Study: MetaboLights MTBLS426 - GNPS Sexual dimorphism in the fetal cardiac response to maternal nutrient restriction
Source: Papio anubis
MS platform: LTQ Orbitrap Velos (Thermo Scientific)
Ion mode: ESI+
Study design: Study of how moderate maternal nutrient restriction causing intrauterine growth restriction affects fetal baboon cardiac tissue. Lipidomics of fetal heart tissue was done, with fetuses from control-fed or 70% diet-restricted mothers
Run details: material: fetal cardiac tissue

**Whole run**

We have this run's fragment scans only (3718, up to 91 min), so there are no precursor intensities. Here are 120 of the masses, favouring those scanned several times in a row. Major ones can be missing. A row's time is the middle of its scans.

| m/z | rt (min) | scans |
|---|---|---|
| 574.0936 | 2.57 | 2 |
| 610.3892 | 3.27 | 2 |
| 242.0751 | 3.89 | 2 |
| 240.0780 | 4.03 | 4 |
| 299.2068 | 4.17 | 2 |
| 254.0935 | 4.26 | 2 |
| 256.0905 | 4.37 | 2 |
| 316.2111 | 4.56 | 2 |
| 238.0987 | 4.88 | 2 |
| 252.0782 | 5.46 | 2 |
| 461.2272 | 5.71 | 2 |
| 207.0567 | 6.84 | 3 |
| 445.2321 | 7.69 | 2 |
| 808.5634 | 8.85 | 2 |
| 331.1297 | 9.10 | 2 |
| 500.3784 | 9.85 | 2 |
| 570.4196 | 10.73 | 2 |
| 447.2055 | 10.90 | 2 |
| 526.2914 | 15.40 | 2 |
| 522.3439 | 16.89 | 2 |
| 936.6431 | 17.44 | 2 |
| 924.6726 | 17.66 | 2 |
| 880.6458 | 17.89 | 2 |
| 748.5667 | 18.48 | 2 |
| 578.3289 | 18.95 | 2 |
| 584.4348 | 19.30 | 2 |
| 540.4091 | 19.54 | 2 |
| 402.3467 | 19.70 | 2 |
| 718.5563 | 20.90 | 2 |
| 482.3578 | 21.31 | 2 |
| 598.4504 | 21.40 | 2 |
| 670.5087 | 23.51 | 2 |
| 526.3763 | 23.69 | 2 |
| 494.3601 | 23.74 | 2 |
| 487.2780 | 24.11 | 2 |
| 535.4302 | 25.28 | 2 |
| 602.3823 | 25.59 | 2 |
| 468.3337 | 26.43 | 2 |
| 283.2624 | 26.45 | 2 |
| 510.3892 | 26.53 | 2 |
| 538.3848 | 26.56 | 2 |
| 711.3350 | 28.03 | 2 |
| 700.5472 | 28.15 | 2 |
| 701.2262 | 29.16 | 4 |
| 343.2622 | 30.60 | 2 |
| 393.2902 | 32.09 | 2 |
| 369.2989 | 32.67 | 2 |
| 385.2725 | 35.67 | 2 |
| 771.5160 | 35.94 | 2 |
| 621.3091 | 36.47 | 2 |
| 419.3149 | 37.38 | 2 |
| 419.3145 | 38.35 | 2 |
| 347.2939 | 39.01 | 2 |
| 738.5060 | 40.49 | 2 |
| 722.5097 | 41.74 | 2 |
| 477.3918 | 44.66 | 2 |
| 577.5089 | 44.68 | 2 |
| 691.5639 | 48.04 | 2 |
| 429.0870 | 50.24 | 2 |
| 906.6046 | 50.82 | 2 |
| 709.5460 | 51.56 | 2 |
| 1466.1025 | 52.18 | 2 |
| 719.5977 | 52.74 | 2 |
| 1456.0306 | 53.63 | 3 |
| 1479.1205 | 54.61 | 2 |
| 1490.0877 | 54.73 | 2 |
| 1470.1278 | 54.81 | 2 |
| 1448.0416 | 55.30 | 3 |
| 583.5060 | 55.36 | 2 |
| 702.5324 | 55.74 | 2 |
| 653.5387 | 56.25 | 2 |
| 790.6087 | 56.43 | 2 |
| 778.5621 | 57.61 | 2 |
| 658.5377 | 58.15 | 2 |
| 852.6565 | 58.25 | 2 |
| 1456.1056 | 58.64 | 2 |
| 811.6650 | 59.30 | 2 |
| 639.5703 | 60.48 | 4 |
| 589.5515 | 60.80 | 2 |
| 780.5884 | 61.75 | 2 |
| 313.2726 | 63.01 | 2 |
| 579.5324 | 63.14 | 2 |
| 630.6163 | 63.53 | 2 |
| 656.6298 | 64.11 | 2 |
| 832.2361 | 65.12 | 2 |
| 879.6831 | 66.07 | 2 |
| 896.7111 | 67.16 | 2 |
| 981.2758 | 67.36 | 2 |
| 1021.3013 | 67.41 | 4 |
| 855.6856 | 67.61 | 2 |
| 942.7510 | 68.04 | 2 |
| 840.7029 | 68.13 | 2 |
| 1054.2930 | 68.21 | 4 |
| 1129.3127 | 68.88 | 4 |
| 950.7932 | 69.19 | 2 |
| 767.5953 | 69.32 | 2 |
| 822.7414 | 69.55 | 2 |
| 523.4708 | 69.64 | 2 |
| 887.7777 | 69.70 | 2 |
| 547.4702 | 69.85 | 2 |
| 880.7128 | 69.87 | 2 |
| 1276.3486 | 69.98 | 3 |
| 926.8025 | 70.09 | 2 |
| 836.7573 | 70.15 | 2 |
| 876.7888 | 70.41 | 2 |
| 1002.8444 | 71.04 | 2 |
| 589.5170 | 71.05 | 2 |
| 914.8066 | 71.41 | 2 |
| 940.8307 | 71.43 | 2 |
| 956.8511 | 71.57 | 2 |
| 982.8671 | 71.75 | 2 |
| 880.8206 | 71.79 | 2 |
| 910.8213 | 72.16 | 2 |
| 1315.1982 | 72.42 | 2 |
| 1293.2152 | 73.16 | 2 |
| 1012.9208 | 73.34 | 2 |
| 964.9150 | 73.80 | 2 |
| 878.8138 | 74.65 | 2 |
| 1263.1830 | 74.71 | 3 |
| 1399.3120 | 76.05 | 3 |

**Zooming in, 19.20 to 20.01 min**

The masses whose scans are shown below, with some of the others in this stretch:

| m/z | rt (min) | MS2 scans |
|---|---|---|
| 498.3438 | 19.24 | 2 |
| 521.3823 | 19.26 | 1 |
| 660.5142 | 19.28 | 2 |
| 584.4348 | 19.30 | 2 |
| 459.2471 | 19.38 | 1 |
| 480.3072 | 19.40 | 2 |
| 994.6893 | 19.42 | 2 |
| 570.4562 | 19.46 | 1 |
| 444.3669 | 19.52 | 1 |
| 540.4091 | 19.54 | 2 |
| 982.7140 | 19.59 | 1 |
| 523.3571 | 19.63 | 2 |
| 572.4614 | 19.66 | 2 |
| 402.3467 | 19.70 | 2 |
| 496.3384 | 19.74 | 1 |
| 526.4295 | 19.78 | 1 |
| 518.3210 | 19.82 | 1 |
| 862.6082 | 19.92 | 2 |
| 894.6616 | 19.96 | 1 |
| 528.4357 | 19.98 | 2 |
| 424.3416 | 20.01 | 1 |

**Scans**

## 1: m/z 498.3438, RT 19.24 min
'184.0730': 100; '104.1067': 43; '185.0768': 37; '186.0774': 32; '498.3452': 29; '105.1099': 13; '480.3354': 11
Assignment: Losses from the precursor: H2O to 480.3354. By mass alone: 104.1067 C5H14NO+. Often a marker: 104.1067 (choline); isomers are possible. Formula: undetermined. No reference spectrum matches.

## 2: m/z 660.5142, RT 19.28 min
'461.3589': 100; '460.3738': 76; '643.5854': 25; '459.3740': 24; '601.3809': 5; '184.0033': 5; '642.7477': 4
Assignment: Best ion formula, uncertain: C33H72NO11+. The selected precursor is its M+2 isotope peak.

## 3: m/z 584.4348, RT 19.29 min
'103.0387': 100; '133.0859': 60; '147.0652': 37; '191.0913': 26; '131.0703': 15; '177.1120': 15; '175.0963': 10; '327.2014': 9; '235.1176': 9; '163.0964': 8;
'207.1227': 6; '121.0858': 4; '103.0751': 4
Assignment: C29H62NO10+; most likely C29H58O10 as [M+NH4]+. No structure assigned. (p = 0.98).
Fragment ions: 103.0387 C4H7O3+; 103.0751 C5H11O2+; 121.0858 C5H13O3+; 131.0703 C6H11O3+; 133.0859 C6H13O3+; 147.0652 C6H11O4+; 163.0964 C7H15O4+; 175.0963 C8H15O4+; 177.1120 C8H17O4+; 191.0913 C8H15O5+; 207.1227 C9H19O5+; 235.1176 C10H19O6+; 327.2014 C14H31O8+
Ranked candidates for C29H58O10 [M+NH4]+: CCCCCCCCCCCCCOCCOCCOCCOCCOCCOCCOCCOCC(=O)O (0.12); not listed (0.88)

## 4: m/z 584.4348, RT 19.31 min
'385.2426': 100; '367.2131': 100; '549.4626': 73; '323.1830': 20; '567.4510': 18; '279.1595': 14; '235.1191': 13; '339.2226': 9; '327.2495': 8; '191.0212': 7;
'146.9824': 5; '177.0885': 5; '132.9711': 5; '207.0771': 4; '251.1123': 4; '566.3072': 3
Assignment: Composition C29H62NO10+; not identified further. This scan alone may not settle the call. Much of the strong signal is not assigned to this ion.

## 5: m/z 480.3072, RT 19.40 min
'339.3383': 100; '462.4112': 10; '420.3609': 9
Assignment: Best ion formula, uncertain: C23H47NO7P+. This scan alone may not settle the call. Much of the strong signal is not assigned to this ion.

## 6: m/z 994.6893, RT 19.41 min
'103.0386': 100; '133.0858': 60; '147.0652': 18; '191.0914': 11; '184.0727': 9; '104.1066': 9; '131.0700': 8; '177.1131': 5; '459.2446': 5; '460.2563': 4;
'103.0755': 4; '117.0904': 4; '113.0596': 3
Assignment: By mass alone: 104.1066 C5H14NO+, 103.0386 C4H7O3+. Formula: undetermined. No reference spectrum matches.

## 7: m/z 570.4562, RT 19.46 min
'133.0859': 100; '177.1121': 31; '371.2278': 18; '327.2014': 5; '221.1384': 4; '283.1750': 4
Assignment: C29H64NO9+; most likely C29H60O9 as [M+NH4]+. No structure assigned. (p = 0.92).
Fragment ions: 133.0859 C6H13O3+; 177.1121 C8H17O4+; 221.1384 C10H21O5+; 327.2014 C14H31O8+; 371.2278 C16H35O9+
Ranked candidates for C29H60O9 [M+NH4]+: CCCCCCCCCCCC(C)OCCOCCOCCOCCOCCOCCOCCOCCO (0.27); CCCCCCCCCCCCCOCCOCCOCCOCCOCCOCCOCCOCCO (0.18); not listed (0.55)

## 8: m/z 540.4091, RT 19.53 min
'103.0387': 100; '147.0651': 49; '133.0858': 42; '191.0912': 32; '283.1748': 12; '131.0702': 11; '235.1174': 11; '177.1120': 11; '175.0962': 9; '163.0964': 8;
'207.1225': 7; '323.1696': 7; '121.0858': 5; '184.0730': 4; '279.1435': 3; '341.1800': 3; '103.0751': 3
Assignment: C27H58NO9+; most likely C27H54O9 as [M+NH4]+. No structure assigned. (p = 0.97).
Fragment ions: 103.0387 C4H7O3+; 121.0858 C5H13O3+; 131.0702 C6H11O3+; 133.0858 C6H13O3+; 147.0651 C6H11O4+; 163.0964 C7H15O4+; 175.0962 C8H15O4+; 177.1120 C8H17O4+; 191.0912 C8H15O5+; 207.1225 C9H19O5+; 235.1174 C10H19O6+; 283.1748 C12H27O7+

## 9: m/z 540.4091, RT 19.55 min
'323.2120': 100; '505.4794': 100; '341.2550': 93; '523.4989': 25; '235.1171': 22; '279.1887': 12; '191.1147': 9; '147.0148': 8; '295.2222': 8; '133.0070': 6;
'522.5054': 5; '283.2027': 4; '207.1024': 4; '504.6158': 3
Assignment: Composition C27H58NO9+; not identified further. This scan alone may not settle the call.

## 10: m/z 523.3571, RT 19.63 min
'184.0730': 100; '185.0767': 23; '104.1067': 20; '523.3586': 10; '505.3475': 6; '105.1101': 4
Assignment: Composition C26H53NO7P+; not identified further. The selected precursor is its M+1 isotope peak. (p = 0.98)

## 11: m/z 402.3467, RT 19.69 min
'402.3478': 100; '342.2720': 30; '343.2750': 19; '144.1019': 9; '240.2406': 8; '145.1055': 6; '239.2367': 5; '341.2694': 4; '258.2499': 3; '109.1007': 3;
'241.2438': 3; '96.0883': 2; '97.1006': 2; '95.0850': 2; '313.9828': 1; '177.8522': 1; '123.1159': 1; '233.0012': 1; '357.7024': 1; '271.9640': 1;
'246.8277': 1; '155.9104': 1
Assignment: Losses from the precursor: C3H9N to 343.2750. By mass alone: 144.1019 C7H14NO2+, 109.1007 C8H13+, 97.1006 C7H13+, 95.0850 C7H11+. Formula: undetermined. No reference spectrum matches.

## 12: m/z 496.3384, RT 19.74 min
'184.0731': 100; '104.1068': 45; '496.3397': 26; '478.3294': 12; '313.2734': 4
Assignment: Level 3: LPC 16:0 | C24H50NO7P | [M+H]+.
Fragment ions: 104.1068 C5H14NO+; 184.0731 C5H15NO4P+; 478.3294 C24H49NO6P+ loss of H2O; 496.3397 C24H51NO7P+ precursor

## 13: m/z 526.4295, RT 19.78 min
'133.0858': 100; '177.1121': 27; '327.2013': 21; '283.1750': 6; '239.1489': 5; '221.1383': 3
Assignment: C27H60NO8+; most likely C27H56O8 as [M+NH4]+. No structure assigned. (p = 0.98). Class: Organooxygen compounds.
Fragment ions: 239.1489 C10H23O6+; 283.1750 C12H27O7+; 327.2013 C14H31O8+
Ranked candidates for C27H56O8 [M+NH4]+: CCCCCCCCCCCCCOCCOCCOCCOCCOCCOCCOCCO (0.17); CCCCCCCCCCCC(C)OCCOCCOCCOCCOCCOCCOCCO (in silico) (0.09); not listed (0.74)

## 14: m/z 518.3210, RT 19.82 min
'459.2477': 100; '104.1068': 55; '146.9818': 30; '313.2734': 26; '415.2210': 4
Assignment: Comes out with scan 12, and together they fit one molecule, C24H50NO7P, as [M+H]+ there and [M+Na]+ here. C24H50NO7P, seen as [M+Na]+: LPC 16:0.
Fragment ions: 104.1068 C5H14NO+; 146.9818 C2H5NaO4P+; 313.2734 C19H37O3+; 415.2210 C19H37NaO6P+; 459.2477 C21H41NaO7P+ loss of C3H9N

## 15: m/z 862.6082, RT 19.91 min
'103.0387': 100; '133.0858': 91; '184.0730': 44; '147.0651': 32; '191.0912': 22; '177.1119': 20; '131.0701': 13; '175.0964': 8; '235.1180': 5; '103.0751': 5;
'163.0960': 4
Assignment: By mass alone: 133.0858 C6H13O3+, 103.0387 C4H7O3+. Often a marker: 133.0858 (polyethylene glycol unit); isomers are possible. Formula: undetermined. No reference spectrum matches.

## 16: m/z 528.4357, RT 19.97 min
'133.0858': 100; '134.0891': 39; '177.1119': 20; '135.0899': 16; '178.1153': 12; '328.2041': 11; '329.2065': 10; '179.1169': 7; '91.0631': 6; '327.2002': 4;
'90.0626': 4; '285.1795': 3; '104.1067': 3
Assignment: Best ion formula, uncertain: C27H60NO8+. The selected precursor is its M+2 isotope peak. (p = 0.71)

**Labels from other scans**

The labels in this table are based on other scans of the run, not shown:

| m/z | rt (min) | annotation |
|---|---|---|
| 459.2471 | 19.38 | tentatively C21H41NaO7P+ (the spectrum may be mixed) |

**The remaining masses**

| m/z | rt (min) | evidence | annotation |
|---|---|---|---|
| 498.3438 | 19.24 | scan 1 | no label |
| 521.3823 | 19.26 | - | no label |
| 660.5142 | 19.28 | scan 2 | perhaps an isotope peak of C33H72NO11+, in a PEG-type series, so probably a contaminant |
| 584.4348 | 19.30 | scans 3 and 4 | probably C29H58O10 [M+NH4]+, in a PEG-type series, so probably a contaminant |
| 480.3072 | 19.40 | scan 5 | tentatively C23H47NO7P+ (the spectrum may be mixed) |
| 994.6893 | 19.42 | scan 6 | no label |
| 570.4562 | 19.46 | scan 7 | probably C29H60O9 [M+NH4]+ |
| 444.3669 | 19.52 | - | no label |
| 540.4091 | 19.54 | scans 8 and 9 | probably C27H54O9 [M+NH4]+, in a PEG-type series, so probably a contaminant |
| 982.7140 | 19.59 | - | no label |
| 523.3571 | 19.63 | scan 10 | perhaps an isotope peak of C26H53NO7P+ |
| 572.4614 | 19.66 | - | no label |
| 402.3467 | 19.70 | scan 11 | no label |
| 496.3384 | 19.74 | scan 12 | LPC 16:0, C24H50NO7P [M+H]+ |
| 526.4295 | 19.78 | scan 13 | probably C27H56O8 [M+NH4]+ |
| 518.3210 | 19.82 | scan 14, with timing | probably [M+Na]+ of the molecule that gives 496.3384 (LPC 16:0) |
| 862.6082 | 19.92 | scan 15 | no label |
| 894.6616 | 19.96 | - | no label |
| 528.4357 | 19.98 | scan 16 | perhaps an isotope peak of C27H60NO8+ |
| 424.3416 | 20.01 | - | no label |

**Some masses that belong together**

- At 19.74 min, 2 masses probably come from one molecule, LPC 16:0 (C24H50NO7P): 496.3384 [M+H]+ and 518.3210 [M+Na]+.